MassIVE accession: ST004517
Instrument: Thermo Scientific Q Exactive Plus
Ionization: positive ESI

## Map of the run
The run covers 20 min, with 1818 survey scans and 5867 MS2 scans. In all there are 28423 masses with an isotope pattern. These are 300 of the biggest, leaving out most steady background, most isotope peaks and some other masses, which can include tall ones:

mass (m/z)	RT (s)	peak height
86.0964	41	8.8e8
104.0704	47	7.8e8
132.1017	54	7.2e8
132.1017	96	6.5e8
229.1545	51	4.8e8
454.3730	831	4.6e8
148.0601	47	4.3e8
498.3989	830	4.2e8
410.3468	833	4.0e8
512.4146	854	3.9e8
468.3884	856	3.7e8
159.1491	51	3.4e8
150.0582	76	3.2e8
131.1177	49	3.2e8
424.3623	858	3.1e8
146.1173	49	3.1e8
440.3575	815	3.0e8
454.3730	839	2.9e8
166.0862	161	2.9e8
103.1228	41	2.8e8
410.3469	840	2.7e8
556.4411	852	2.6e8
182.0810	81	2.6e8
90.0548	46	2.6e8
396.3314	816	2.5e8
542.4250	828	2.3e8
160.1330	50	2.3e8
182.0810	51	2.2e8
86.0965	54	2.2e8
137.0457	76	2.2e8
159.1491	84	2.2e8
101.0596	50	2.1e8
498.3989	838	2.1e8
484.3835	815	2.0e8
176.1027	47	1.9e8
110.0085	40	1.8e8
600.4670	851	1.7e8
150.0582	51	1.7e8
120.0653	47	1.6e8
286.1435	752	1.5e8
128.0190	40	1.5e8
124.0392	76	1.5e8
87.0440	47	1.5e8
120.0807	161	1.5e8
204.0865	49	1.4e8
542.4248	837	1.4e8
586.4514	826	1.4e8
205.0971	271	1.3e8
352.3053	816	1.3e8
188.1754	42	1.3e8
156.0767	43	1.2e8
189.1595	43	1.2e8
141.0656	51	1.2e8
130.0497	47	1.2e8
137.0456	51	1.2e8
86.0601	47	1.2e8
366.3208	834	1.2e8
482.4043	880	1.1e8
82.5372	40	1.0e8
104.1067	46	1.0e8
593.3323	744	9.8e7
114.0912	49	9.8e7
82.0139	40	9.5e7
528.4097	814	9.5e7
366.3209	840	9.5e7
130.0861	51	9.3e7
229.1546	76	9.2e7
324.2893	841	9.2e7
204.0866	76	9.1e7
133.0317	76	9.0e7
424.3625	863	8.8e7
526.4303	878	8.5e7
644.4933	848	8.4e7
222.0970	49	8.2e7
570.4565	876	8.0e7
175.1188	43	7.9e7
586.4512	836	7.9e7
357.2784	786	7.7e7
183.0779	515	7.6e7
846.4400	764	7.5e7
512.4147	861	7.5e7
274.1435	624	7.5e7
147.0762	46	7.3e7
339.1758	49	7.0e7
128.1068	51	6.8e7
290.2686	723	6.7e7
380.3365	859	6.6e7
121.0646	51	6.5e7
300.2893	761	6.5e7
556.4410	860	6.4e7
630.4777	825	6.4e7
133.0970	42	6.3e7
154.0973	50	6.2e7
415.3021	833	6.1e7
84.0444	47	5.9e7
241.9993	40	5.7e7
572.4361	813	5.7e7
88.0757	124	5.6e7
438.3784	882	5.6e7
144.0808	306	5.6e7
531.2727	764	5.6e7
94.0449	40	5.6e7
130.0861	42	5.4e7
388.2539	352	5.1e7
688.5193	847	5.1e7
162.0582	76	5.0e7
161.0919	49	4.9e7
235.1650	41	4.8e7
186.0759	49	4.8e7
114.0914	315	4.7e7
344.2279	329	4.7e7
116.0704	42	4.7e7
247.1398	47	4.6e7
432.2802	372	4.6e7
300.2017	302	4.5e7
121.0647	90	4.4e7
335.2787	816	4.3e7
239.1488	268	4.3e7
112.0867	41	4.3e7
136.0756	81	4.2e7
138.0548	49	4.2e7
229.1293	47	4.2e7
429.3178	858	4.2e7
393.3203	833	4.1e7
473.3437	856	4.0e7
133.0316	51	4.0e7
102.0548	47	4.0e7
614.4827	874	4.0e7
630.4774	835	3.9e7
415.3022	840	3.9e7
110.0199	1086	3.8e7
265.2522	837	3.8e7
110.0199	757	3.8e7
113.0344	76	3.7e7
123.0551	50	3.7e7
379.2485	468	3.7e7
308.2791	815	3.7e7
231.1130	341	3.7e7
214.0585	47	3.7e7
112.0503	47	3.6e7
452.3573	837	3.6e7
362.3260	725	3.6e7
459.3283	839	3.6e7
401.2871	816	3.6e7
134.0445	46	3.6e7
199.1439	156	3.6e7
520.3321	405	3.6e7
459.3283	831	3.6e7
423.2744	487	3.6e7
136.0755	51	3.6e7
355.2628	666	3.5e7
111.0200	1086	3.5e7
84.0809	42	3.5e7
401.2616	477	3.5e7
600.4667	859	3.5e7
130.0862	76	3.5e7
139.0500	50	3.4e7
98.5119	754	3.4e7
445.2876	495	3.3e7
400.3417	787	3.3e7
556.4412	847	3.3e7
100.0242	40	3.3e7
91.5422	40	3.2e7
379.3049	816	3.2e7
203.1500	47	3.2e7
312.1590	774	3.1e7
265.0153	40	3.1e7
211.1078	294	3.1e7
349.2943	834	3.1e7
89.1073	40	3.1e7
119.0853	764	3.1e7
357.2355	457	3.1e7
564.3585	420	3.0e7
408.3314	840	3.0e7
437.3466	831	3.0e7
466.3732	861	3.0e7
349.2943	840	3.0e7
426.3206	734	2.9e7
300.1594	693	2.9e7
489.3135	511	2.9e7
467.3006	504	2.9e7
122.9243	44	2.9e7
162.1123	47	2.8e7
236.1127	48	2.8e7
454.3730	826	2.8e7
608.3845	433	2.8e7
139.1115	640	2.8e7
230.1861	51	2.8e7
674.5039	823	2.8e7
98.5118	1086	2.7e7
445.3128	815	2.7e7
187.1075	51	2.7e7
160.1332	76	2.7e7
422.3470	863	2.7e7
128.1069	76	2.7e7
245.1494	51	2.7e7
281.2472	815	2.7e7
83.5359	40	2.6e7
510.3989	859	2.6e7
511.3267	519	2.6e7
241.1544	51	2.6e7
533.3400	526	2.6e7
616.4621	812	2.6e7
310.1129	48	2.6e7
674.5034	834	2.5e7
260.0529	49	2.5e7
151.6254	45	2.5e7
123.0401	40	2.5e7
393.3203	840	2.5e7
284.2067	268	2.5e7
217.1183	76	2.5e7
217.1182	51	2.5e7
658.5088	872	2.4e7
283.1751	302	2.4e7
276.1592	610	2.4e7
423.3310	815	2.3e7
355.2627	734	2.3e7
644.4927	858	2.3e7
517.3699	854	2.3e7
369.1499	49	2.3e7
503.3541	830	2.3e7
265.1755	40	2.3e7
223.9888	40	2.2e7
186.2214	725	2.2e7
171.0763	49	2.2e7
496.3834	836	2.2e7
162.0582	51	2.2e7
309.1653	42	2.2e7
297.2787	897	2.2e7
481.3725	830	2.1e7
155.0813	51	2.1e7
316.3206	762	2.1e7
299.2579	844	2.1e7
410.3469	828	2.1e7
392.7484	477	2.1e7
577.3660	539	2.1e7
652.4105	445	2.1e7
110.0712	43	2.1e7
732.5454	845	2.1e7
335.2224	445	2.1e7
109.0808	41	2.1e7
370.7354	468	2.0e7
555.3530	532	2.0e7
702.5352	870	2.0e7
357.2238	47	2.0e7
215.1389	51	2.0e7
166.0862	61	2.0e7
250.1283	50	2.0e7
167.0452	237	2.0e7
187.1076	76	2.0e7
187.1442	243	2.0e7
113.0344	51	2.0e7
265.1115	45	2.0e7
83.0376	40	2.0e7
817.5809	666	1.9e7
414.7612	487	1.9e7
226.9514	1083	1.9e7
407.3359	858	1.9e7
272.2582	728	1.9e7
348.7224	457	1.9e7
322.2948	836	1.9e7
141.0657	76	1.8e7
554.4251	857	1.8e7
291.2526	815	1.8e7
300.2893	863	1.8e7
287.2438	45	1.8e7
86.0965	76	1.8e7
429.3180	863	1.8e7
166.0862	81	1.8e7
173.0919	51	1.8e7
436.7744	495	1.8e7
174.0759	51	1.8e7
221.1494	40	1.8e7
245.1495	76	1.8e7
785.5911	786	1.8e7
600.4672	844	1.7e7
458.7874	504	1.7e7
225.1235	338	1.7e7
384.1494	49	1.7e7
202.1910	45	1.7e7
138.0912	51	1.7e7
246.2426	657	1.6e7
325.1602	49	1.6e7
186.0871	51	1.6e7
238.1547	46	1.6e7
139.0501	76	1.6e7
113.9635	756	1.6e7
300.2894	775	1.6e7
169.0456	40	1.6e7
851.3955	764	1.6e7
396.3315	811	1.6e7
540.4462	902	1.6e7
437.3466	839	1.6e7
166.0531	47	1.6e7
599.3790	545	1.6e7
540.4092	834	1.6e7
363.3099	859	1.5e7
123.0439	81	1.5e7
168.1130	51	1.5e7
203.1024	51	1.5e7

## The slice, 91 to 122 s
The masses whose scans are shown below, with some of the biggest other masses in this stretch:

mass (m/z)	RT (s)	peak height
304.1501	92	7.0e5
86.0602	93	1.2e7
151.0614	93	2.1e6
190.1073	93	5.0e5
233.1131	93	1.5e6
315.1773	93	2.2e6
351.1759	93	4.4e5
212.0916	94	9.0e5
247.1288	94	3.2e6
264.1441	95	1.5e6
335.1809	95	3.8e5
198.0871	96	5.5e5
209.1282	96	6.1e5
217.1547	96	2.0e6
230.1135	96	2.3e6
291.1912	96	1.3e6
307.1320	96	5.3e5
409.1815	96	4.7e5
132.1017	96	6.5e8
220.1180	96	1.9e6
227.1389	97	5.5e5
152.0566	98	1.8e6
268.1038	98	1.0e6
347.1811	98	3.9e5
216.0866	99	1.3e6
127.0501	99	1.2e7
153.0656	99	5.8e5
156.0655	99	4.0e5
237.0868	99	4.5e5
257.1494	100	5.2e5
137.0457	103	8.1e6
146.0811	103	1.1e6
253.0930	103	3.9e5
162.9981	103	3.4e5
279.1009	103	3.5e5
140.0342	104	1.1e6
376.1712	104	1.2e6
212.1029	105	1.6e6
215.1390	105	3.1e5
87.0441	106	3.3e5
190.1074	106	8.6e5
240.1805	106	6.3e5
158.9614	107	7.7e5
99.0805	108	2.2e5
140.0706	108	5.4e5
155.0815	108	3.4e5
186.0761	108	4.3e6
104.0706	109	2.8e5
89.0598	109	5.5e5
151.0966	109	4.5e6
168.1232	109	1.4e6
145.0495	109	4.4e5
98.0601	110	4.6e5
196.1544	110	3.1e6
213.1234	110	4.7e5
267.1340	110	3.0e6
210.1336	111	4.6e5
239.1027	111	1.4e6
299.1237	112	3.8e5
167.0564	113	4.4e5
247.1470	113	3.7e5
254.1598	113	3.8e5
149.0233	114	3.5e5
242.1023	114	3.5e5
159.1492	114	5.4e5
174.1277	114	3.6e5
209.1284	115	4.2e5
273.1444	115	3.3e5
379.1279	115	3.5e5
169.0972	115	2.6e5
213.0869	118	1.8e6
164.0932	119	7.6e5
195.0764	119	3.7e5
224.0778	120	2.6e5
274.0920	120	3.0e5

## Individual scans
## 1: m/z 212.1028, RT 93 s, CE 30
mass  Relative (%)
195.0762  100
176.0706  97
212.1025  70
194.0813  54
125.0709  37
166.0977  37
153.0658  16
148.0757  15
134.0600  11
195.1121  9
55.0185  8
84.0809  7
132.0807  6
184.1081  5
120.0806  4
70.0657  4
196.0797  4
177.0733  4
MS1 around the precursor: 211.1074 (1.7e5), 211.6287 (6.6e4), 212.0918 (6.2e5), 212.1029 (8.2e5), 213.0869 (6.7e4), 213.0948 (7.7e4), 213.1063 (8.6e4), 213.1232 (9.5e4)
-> Ion C9H14N3O3+, likely [M+H]+ of C9H13N3O3; structure open. Confidence 0.80. Likely class: Carboxylic acids and derivatives. The spectrum may be mixed.
Fragment ions:
55.0185 C3H3O+
84.0809 C5H10N+
120.0806 C8H10N+ (CH4N2O3 lost)
125.0709 C6H9N2O+ (C3H5NO2 lost)
134.0600 C8H8NO+ (CH6N2O2 lost)
153.0658 C7H9N2O2+ (C2H5NO lost)
166.0977 C8H12N3O+ (CH2O2 lost)
184.1081 C8H14N3O2+ (CO lost)
195.0762 C9H11N2O3+ (NH3 lost)
212.1025 C9H14N3O3+ (precursor)

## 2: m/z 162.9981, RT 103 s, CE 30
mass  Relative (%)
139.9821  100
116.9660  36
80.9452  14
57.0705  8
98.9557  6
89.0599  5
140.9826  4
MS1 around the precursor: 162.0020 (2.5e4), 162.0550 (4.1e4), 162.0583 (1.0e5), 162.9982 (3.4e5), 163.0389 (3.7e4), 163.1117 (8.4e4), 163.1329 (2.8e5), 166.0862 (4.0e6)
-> Reads as inorganic or metal-containing ion. Confidence 0.80. The spectrum may be mixed.

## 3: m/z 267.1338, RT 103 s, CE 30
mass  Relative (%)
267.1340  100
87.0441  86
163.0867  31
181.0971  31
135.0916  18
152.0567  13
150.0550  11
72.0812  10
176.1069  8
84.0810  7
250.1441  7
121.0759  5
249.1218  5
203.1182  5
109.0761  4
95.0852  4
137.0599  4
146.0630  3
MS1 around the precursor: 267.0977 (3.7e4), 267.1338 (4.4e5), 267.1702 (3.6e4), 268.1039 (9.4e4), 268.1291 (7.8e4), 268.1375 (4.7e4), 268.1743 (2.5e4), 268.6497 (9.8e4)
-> Ion formula probably C13H19N2O4+. Confidence 0.55.
Fragment ions:
72.0812 C4H10N+
84.0810 C5H10N+
87.0441 C4H7O2+
95.0852 C7H11+
109.0761 C6H9N2+
121.0759 C7H9N2+
135.0916 C8H11N2+
137.0599 C8H9O2+
150.0550 C8H8NO2+
163.0867 C9H11N2O+
176.1069 C11H14NO+ (C2H5NO3 lost)
181.0971 C9H13N2O2+ (C4H6O2 lost)
203.1182 C12H15N2O+ (CH2O2 + H2O lost)
267.1340 C13H19N2O4+ (precursor)

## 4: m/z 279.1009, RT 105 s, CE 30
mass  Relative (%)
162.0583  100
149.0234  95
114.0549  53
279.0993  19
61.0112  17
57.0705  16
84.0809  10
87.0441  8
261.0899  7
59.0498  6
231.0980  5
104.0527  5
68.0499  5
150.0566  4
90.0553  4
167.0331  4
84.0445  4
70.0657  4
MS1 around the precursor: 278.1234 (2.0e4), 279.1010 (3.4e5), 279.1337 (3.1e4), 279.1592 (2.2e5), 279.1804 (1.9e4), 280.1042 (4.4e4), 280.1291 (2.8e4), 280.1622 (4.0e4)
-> Ion C10H19N2O5S+, likely [M+H]+ of C10H18N2O5S; structure open. Confidence 0.98. Likely class: Carboxylic acids and derivatives.
Fragment ions:
57.0705 C4H9+
59.0498 C3H7O+
61.0112 C2H5S+
68.0499 C4H6N+
84.0445 C4H6NO+
84.0809 C5H10N+
87.0441 C4H7O2+
90.0553 C3H8NO2+
104.0527 C4H10NS+
114.0549 C5H8NO2+
149.0234 C8H5O3+
162.0583 C6H12NO2S+
167.0331 C8H7O4+
231.0980 C9H15N2O5+ (CH4S lost)
261.0899 C10H17N2O4S+ (H2O lost)
279.0993 C10H19N2O5S+ (precursor)

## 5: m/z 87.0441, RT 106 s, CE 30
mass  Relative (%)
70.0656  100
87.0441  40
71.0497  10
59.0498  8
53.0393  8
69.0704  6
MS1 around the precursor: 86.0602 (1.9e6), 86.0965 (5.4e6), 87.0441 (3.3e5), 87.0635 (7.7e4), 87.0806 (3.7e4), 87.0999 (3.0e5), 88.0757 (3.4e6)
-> Low-mass fragments fit 71.0497 C4H7O+, 59.0498 C3H7O+, 53.0393 C4H5+. The spectrum may be mixed.

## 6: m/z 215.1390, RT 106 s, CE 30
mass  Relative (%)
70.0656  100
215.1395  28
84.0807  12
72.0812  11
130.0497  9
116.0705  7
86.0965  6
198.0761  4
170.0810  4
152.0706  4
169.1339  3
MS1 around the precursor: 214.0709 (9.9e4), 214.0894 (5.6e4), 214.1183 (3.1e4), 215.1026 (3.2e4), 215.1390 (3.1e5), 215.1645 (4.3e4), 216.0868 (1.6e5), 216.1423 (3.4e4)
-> Level 3: C10H18N2O3 | [M+H]+ | H-Pro-Val-OH or isomer | CC(C)C(NC(=O)C1CCCN1)C(=O)O. Class: Carboxylic acids and derivatives.
Fragment ions:
70.0656 C4H8N+
72.0812 C4H10N+
84.0807 C5H10N+
86.0965 C5H12N+
116.0705 C5H10NO2+ (C5H9NO lost)
169.1339 C9H17N2O+ (CH2O2 lost)
215.1395 C10H19N2O3+ (precursor)

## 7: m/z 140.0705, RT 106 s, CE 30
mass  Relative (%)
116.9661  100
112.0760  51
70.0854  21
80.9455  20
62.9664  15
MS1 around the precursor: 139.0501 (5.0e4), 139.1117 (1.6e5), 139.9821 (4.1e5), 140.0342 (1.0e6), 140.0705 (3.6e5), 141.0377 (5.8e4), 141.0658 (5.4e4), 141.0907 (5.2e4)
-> Ion formula C7H10NO2+; adduct and structure open. The spectrum may be mixed.

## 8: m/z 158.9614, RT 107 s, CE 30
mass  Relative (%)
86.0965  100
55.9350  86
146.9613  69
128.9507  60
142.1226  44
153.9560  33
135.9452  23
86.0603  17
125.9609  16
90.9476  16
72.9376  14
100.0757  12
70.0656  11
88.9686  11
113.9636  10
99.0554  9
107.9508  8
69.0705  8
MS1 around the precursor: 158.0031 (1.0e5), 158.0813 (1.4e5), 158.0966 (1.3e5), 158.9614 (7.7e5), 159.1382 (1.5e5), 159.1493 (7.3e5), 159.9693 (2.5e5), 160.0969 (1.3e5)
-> Reads as salt cluster ion. Confidence 0.80. The spectrum may be mixed.

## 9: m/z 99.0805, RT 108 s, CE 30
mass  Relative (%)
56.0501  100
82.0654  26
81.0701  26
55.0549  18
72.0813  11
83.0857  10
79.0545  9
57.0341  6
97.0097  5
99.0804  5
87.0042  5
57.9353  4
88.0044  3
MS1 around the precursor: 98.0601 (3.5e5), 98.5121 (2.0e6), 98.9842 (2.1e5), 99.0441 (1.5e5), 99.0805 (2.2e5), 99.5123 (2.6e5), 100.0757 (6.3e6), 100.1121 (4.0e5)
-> Ion formula C6H11O+; adduct and structure open. Much of the strong signal is not assigned to this ion. The spectrum may be mixed.

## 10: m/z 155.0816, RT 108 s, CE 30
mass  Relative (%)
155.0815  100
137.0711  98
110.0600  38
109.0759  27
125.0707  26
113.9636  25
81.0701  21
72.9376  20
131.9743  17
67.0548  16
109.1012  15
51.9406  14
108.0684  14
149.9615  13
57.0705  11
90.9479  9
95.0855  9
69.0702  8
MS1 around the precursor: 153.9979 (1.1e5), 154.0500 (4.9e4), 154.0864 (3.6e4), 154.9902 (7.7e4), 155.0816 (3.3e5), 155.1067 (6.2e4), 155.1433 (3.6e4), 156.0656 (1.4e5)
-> Ion formula C7H11N2O2+; adduct and structure open. Confidence 0.93.
Fragment ions:
57.0705 C4H9+ (C3H2N2O2 lost)
67.0548 C5H7+ (C2H4N2O2 lost)
69.0702 C5H9+ (C2H2N2O2 lost)
81.0701 C6H9+ (CH2N2O2 lost)
108.0684 C6H8N2+•
109.0759 C6H9N2+ (CH2O2 lost)
110.0600 C6H8NO+ (CH3NO lost)
125.0707 C6H9N2O+ (CH2O lost)
137.0711 C7H9N2O+ (H2O lost)
155.0815 C7H11N2O2+ (precursor)

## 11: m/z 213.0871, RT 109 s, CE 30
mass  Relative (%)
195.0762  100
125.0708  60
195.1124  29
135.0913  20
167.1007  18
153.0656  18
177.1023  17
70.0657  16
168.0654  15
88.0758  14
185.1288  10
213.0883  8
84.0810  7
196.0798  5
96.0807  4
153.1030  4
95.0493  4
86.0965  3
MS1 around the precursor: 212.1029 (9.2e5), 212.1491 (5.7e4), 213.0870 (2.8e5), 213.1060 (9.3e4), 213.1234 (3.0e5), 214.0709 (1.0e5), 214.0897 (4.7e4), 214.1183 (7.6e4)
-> Tentatively O=C(O)CC1NC(=O)C2CCCN2C1=O or a related isomer (C9H12N2O4, [M+H]+). Confidence 0.52. The spectrum may be mixed.
Fragment ions:
70.0657 C4H8N+
84.0810 C5H10N+
88.0758 C4H10NO+
96.0807 C6H10N+
125.0708 C6H9N2O+ (C3H4O3 lost)
135.0913 C8H11N2+ (CH2O4 lost)
153.0656 C7H9N2O2+ (C2H4O2 lost)
168.0654 C8H10NO3+ (CH3NO lost)
195.0762 C9H11N2O3+ (H2O lost)
213.0883 C9H13N2O4+ (precursor)

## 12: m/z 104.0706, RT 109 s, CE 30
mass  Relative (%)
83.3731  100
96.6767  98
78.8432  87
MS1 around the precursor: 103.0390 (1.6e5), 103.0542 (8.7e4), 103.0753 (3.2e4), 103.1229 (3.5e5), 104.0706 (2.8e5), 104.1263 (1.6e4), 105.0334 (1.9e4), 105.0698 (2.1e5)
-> Ion formula probably C4H10NO2+. Another ion of the same compound would help confirm this. Much of the strong signal is not assigned to this ion.

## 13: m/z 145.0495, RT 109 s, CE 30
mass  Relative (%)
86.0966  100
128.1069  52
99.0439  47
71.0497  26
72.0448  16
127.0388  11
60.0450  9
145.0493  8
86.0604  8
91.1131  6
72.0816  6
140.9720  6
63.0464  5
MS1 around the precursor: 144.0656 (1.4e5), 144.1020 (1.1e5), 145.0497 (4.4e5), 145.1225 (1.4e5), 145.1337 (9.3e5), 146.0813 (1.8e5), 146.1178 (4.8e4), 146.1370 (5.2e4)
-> Losses from the precursor: CH2O2 to 99.0439. Low-mass fragments fit 127.0388 C6H7O3+, 99.0439 C5H7O2+, 72.0448 C3H6NO+, 71.0497 C4H7O+. The spectrum may be mixed.

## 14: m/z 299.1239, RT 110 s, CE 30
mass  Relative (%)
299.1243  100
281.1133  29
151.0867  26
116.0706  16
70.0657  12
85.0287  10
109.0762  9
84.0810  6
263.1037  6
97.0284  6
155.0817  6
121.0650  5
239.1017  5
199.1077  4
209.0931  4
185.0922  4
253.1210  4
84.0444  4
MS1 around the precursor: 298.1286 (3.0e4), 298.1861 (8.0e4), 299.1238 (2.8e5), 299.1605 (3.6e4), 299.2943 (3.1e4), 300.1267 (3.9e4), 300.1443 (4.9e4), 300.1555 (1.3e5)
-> Ion formula probably C13H19N2O6+. Confidence 0.84.
Fragment ions:
70.0657 C4H8N+
84.0444 C4H6NO+
84.0810 C5H10N+
85.0287 C4H5O2+
97.0284 C5H5O2+
109.0762 C6H9N2+
116.0706 C5H10NO2+
121.0650 C8H9O+
151.0867 C8H11N2O+
155.0817 C7H11N2O2+
185.0922 C8H13N2O3+
199.1077 C9H15N2O3+
239.1017 C11H15N2O4+ (C2H4O2 lost)
263.1037 C13H15N2O4+ (2 H2O lost)
281.1133 C13H17N2O5+ (H2O lost)
299.1243 C13H19N2O6+ (precursor)

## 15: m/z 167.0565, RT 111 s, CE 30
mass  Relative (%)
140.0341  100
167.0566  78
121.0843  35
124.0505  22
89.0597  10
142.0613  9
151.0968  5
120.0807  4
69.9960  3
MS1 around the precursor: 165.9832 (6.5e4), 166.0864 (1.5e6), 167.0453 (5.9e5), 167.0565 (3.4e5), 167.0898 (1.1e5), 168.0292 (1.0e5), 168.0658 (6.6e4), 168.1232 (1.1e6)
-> Ion formula probably C6H7N4O2+. The call may need more than this one scan. The spectrum may be mixed.

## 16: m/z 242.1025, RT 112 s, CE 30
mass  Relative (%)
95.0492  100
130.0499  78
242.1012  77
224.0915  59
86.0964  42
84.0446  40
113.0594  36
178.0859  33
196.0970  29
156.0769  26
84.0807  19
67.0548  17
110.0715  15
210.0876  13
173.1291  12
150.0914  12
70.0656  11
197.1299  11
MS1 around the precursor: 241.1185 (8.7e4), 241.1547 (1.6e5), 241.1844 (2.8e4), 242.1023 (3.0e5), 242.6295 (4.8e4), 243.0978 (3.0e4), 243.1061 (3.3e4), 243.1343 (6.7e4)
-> Tentatively 2-[[(2E,4E)-hexa-2,4-dienoyl]amino]pentanedioic acid, CC=CC=CC(=O)NC(CCC(=O)O)C(=O)O (C11H15NO5, [M+H]+). Confidence 0.58.
Fragment ions:
67.0548 C5H7+
70.0656 C4H8N+
84.0446 C4H6NO+
84.0807 C5H10N+
86.0964 C5H12N+
95.0492 C6H7O+
113.0594 C6H9O2+
130.0499 C5H8NO3+
150.0914 C9H12NO+ (C2H4O4 lost)
178.0859 C10H12NO2+ (CH2O2 + H2O lost)
196.0970 C10H14NO3+ (CH2O2 lost)
224.0915 C11H14NO4+ (H2O lost)
242.1012 C11H16NO5+ (precursor)
Structure candidates for C11H15NO5 [M+H]+, most likely first:
2-[[(2E,4E)-hexa-2,4-dienoyl]amino]pentanedioic acid, CC=CC=CC(=O)NC(CCC(=O)O)C(=O)O (58%)
2-(cyclopent-3-ene-1-carbonylamino)pentanedioic acid, O=C(O)CCC(NC(=O)C1CC=CC1)C(=O)O (3%)
none of these (39%)

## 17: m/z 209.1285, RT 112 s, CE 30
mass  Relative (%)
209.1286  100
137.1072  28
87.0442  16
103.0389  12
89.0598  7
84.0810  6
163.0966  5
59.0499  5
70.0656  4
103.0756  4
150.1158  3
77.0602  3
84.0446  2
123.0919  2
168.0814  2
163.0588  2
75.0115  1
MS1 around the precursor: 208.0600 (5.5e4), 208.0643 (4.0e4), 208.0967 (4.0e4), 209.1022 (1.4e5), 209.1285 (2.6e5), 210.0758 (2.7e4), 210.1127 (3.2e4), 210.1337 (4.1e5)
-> Low-mass fragments fit 137.1072 C8H13N2+, 123.0919 C7H11N2+, 103.0756 C5H11O2+, 89.0598 C4H9O2+, 87.0442 C4H7O2+, 84.0810 C5H10N+, 84.0446 C4H6NO+, 77.0602 C3H9O2+, 70.0656 C4H8N+, 59.0499 C3H7O+.

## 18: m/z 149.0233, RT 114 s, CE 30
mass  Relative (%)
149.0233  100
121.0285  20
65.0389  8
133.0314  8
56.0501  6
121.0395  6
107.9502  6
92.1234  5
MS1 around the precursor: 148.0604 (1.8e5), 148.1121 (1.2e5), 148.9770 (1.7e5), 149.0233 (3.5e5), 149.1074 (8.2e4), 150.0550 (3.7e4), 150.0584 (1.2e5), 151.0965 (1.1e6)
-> Ion formula C8H5O3+; adduct and structure open. The spectrum may be mixed.

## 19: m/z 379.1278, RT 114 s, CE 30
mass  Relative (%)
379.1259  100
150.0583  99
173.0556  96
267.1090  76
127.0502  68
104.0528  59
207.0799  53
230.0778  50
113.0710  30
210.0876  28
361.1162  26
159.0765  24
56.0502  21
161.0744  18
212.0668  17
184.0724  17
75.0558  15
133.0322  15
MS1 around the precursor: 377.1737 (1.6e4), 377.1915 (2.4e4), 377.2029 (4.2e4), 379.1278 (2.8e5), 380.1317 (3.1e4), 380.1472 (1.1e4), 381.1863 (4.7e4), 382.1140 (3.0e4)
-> Ion C13H23N4O7S+, likely [M+H]+ of C13H22N4O7S; structure open. Confidence 0.95. Likely class: Polypeptides.
Fragment ions:
56.0502 C3H6N+
75.0558 C2H7N2O+
104.0528 C4H10NS+
113.0710 C5H9N2O+
127.0502 C5H7N2O2+
133.0322 C5H9O2S+
150.0583 C5H12NO2S+
159.0765 C6H11N2O3+
161.0744 C6H13N2OS+
173.0556 C6H9N2O4+
207.0799 C7H15N2O3S+
210.0876 C9H12N3O3+
212.0668 C8H10N3O4+
230.0778 C8H12N3O5+
267.1090 C11H15N4O4+
361.1162 C13H21N4O6S+ (H2O lost)
379.1259 C13H23N4O7S+ (precursor)

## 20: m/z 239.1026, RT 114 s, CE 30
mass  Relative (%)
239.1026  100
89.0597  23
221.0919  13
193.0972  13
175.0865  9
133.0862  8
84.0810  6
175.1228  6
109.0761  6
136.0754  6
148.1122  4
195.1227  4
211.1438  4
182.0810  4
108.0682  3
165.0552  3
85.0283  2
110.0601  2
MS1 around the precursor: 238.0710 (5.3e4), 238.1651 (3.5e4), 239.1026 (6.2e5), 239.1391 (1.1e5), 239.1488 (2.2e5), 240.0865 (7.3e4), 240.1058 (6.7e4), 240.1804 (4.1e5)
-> Ion C11H15N2O4+, likely [M+H]+ of C11H14N2O4; structure open. Confidence 0.96. Likely class: Carboxylic acids and derivatives.
Fragment ions:
84.0810 C5H10N+
85.0283 C4H5O2+
89.0597 C4H9O2+
108.0682 C6H8N2+•
109.0761 C6H9N2+
110.0601 C6H8NO+
136.0754 C8H10NO+
148.1122 C10H14N+ (CHNO4 lost)
165.0552 C9H9O3+ (C2H6N2O lost)
175.0865 C10H11N2O+ (CH2O2 + H2O lost)
182.0810 C9H12NO3+ (C2H3NO lost)
193.0972 C10H13N2O2+ (CH2O2 lost)
221.0919 C11H13N2O3+ (H2O lost)
239.1026 C11H15N2O4+ (precursor)

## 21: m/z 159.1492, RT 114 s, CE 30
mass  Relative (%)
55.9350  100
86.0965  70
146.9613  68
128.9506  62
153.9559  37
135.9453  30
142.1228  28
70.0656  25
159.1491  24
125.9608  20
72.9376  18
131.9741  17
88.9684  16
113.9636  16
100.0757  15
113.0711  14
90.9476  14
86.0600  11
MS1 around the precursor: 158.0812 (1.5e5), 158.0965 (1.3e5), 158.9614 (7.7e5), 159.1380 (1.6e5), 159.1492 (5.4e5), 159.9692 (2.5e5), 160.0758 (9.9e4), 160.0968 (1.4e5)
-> [M+H]+ of C8H18N2O, probably C3:0 Cadaverine, CCC(=O)NCCCCCN. Much of the strong signal is not assigned to this ion. The spectrum may be mixed.

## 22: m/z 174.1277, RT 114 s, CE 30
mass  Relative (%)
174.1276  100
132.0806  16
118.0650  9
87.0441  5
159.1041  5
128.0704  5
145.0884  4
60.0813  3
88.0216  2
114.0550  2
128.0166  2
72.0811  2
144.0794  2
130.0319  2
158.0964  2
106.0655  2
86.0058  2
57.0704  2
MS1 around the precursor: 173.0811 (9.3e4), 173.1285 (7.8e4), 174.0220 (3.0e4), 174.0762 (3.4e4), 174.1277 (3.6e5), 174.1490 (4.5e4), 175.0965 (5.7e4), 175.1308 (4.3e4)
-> Tentatively 2,2,4-Trimethyl-1,2-dihydroquinoline, CC1=CC(C)(C)Nc2ccccc21 (C12H15N, [M+H]+). Confidence 0.63. Likely class: Quinolines and derivatives.
Fragment ions:
57.0704 C4H9+
60.0813 C3H10N+
72.0811 C4H10N+
106.0655 C7H8N+ (C5H8 lost)
118.0650 C8H8N+ (C4H8 lost)
132.0806 C9H10N+ (C3H6 lost)
145.0884 C10H11N+•
158.0964 C11H12N+ (CH4 lost)
159.1041 C11H13N+•
174.1276 C12H16N+ (precursor)
Structure candidates for C12H15N [M+H]+, most likely first:
2,2,4-Trimethyl-1,2-dihydroquinoline, CC1=CC(C)(C)Nc2ccccc21 (63%)
none of these (37%)

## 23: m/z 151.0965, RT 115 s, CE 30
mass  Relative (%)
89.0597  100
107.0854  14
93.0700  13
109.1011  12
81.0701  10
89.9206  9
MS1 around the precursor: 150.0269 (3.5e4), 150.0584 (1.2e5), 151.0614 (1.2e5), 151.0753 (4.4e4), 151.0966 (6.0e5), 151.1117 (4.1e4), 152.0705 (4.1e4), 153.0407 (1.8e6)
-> [M+H]+ of C6H14O4, probably Triethylene glycol, OCCOCCOCCO. Confidence 0.73. Likely class: Organooxygen compounds.
Fragment ions:
89.0597 C4H9O2+ (piece *CCOCCO)
Structure candidates for C6H14O4 [M+H]+, most likely first:
Triethylene glycol, OCCOCCOCCO (73%)
none of these (27%)

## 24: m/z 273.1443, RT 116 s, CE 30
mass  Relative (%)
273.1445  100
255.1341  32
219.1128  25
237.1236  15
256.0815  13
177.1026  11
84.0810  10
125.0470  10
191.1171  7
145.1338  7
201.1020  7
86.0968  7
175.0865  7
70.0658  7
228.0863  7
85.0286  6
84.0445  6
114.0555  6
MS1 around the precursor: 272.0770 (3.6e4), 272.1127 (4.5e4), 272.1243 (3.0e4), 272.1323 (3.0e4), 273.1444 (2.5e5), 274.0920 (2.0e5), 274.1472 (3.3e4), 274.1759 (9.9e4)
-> Ion formula probably C12H21N2O5+. Confidence 0.87.
Fragment ions:
70.0658 C4H8N+
84.0445 C4H6NO+
84.0810 C5H10N+
85.0286 C4H5O2+
86.0968 C5H12N+
114.0555 C5H8NO2+
125.0470 C6H7NO2+•
145.1338 C7H17N2O+
175.0865 C10H11N2O+
177.1026 C10H13N2O+
191.1171 C11H15N2O+
201.1020 C12H13N2O+
219.1128 C12H15N2O2+ (3 H2O lost)
228.0863 C10H14NO5+ (C2H7N lost)
237.1236 C12H17N2O3+ (2 H2O lost)
255.1341 C12H19N2O4+ (H2O lost)
273.1445 C12H21N2O5+ (precursor)

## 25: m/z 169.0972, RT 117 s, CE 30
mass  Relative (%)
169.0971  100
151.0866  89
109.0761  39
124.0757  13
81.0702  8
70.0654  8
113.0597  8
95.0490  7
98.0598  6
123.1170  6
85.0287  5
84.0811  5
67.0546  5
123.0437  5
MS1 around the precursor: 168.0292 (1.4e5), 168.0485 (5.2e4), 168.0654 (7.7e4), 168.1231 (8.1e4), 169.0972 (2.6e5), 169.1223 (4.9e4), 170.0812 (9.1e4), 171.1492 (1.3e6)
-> Ion formula C8H13N2O2+; adduct and structure open. Confidence 1.00. Likely class: Azoles.
Fragment ions:
67.0546 C5H7+
70.0654 C4H8N+ (C4H5NO2 lost)
81.0702 C6H9+ (C2H4N2O2 lost)
84.0811 C5H10N+ (C3H3NO2 lost)
85.0287 C4H5O2+ (C4H8N2 lost)
95.0490 C6H7O+ (C2H6N2O lost)
98.0598 C5H8NO+ (C3H5NO lost)
109.0761 C6H9N2+ (C2H4O2 lost)
113.0597 C6H9O2+ (C2H4N2 lost)
123.0437 C7H7O2+ (CH6N2 lost)
124.0757 C7H10NO+ (CH3NO lost)
151.0866 C8H11N2O+ (H2O lost)
169.0971 C8H13N2O2+ (precursor)

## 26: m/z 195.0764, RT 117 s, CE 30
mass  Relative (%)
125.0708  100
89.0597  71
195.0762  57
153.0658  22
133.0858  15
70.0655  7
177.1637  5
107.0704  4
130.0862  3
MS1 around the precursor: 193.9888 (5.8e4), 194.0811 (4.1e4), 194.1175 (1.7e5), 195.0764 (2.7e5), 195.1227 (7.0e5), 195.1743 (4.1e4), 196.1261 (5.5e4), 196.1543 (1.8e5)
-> Elutes with scan 11, and the two masses fit one molecule, C9H12N2O4, as [M+H]+ there and [M+H-H2O]+ here. The ion is then C9H11N2O3+.
Fragment ions:
70.0655 C4H8N+
125.0708 C6H9N2O+ (C3H2O2 lost)
153.0658 C7H9N2O2+ (C2H2O lost)
195.0762 C9H11N2O3+ (precursor)

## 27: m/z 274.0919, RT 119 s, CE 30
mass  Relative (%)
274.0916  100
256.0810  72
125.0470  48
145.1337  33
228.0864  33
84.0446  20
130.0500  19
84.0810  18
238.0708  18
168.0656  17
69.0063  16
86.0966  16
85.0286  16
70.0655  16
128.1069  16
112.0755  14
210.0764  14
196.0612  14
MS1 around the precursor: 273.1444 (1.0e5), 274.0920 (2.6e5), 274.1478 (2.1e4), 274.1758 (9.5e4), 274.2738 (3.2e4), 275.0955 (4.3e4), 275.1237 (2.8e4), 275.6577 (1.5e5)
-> Ion formula probably C11H16NO7+. Confidence 0.75. Likely class: Carboxylic acids and derivatives.
Fragment ions:
70.0655 C4H8N+
84.0446 C4H6NO+
84.0810 C5H10N+
85.0286 C4H5O2+
86.0966 C5H12N+
112.0755 C6H10NO+
125.0470 C6H7NO2+•
128.1069 C7H14NO+
130.0500 C5H8NO3+
168.0656 C8H10NO3+
196.0612 C9H10NO4+ (C2H6O3 lost)
210.0764 C10H12NO4+ (CH2O2 + H2O lost)
228.0864 C10H14NO5+ (CH2O2 lost)
238.0708 C11H12NO5+ (2 H2O lost)
256.0810 C11H14NO6+ (H2O lost)
274.0916 C11H16NO7+ (precursor)

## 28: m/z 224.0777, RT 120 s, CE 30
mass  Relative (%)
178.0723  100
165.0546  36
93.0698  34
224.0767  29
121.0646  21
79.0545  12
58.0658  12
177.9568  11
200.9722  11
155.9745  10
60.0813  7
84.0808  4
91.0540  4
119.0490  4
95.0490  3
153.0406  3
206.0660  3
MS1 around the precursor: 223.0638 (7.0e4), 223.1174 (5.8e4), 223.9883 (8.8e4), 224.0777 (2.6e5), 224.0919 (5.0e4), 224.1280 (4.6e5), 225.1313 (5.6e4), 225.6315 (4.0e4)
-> Ion C8H10N5O3+, likely [M+H]+ of C8H9N5O3; structure open. Confidence 0.96.
Fragment ions:
84.0808 C5H10N+
178.0723 C7H8N5O+ (CH2O2 lost)
224.0767 C8H10N5O3+ (precursor)
Structure candidates for C8H9N5O3 [M+H]+, most likely first:
2-[(6-oxo-1,7-dihydropurin-2-yl)amino]propanoic acid, CC(Nc1nc2nc[nH]c2c(=O)[nH]1)C(=O)O (49%)
N2-Carboxyethyl-guanine, O=C(O)CCNc1nc2nc[nH]c2c(=O)[nH]1 (8%)
none of these (43%)

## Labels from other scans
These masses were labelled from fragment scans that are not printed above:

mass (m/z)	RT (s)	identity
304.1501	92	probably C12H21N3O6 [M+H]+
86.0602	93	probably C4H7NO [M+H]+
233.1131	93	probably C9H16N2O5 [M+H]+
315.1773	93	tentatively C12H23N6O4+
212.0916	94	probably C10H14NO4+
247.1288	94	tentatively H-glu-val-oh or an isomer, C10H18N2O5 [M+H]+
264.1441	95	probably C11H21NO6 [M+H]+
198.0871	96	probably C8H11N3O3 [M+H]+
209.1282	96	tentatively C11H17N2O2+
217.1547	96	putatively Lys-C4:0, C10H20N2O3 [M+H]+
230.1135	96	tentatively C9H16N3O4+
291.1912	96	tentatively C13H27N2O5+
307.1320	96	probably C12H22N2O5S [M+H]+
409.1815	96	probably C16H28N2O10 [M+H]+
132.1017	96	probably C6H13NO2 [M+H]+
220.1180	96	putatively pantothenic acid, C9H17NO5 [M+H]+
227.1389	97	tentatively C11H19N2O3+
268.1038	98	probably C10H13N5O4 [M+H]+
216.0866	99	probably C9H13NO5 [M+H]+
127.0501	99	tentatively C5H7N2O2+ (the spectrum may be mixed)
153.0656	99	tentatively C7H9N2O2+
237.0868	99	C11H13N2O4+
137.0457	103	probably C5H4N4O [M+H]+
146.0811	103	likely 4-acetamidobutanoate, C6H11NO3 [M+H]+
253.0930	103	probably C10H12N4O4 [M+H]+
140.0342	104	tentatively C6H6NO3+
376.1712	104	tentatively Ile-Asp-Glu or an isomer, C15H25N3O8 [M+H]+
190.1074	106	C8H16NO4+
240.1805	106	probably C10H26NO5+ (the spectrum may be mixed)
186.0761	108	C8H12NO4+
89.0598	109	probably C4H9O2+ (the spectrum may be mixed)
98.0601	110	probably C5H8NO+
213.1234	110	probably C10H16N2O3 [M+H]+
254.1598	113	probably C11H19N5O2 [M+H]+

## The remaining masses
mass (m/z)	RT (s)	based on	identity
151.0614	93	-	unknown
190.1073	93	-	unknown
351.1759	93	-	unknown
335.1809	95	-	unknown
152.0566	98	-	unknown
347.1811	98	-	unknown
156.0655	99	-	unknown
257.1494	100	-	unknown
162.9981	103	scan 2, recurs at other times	probably an inorganic or metal-containing ion (perhaps background, or a peak's tail)
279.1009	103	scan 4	probably C10H18N2O5S [M+H]+
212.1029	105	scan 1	probably C9H13N3O3 [M+H]+ (the spectrum may be mixed)
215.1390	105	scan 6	tentatively H-Pro-Val-OH or an isomer, C10H18N2O3 [M+H]+
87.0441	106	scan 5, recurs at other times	unknown (perhaps background, or a peak's tail)
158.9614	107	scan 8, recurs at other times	probably a salt cluster ion (perhaps background, or a peak's tail)
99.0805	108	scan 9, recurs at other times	probably C6H11O+ (the spectrum may be mixed) (perhaps background, or a peak's tail)
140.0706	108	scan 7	probably C7H10NO2+ (the spectrum may be mixed)
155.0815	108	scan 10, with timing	C7H11N2O2+, probably an in-source fragment of the molecule that gives 299.1237 (tentatively C13H19N2O6+)
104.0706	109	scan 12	tentatively C4H10NO2+ (the spectrum may be mixed)
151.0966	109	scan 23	likely Triethylene glycol, C6H14O4 [M+H]+, usually a lab contaminant
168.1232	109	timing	probably [M+NH4]+ of the molecule that gives 151.0966 (likely Triethylene glycol), usually a lab contaminant
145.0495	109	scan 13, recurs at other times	unknown (perhaps background, or a peak's tail)
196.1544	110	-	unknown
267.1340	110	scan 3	tentatively C13H19N2O4+
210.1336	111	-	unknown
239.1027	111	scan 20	probably C11H14N2O4 [M+H]+
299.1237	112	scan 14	tentatively C13H19N2O6+
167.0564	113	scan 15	tentatively C6H7N4O2+ (the spectrum may be mixed)
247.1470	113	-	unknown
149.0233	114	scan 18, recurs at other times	probably C8H5O3+ (the spectrum may be mixed) (perhaps background, or a peak's tail)
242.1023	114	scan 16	tentatively 2-[[(2E,4E)-hexa-2,4-dienoyl]amino]pentanedioic acid, C11H15NO5 [M+H]+
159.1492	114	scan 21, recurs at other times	likely C3:0 Cadaverine, C8H18N2O [M+H]+ (the spectrum may be mixed) (perhaps background, or a peak's tail)
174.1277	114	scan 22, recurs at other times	tentatively 2,2,4-Trimethyl-1,2-dihydroquinoline, C12H15N [M+H]+, usually a lab contaminant (perhaps background, or a peak's tail)
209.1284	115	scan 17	unknown
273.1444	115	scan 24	tentatively C12H21N2O5+
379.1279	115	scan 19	probably C13H22N4O7S [M+H]+
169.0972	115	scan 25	C8H13N2O2+
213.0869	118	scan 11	tentatively O=C(O)CC1NC(=O)C2CCCN2C1=O or an isomer, C9H12N2O4 [M+H]+ (the spectrum may be mixed)
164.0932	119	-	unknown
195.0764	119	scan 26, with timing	probably [M+H-H2O]+ of the molecule that gives 213.0869 (tentatively O=C(O)CC1NC(=O)C2CCCN2C1=O or an isomer)
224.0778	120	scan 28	probably C8H9N5O3 [M+H]+
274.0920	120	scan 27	tentatively C11H16NO7+

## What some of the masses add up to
- At 109 s, 2 masses probably come from one molecule, likely Triethylene glycol (C6H14O4), usually a lab contaminant: 151.0966 [M+H]+ and 168.1232 [M+NH4]+.
- At 118 s, 2 masses probably come from one molecule, tentatively O=C(O)CC1NC(=O)C2CCCN2C1=O or an isomer (C9H12N2O4): 213.0869 [M+H]+ and 195.0764 [M+H-H2O]+.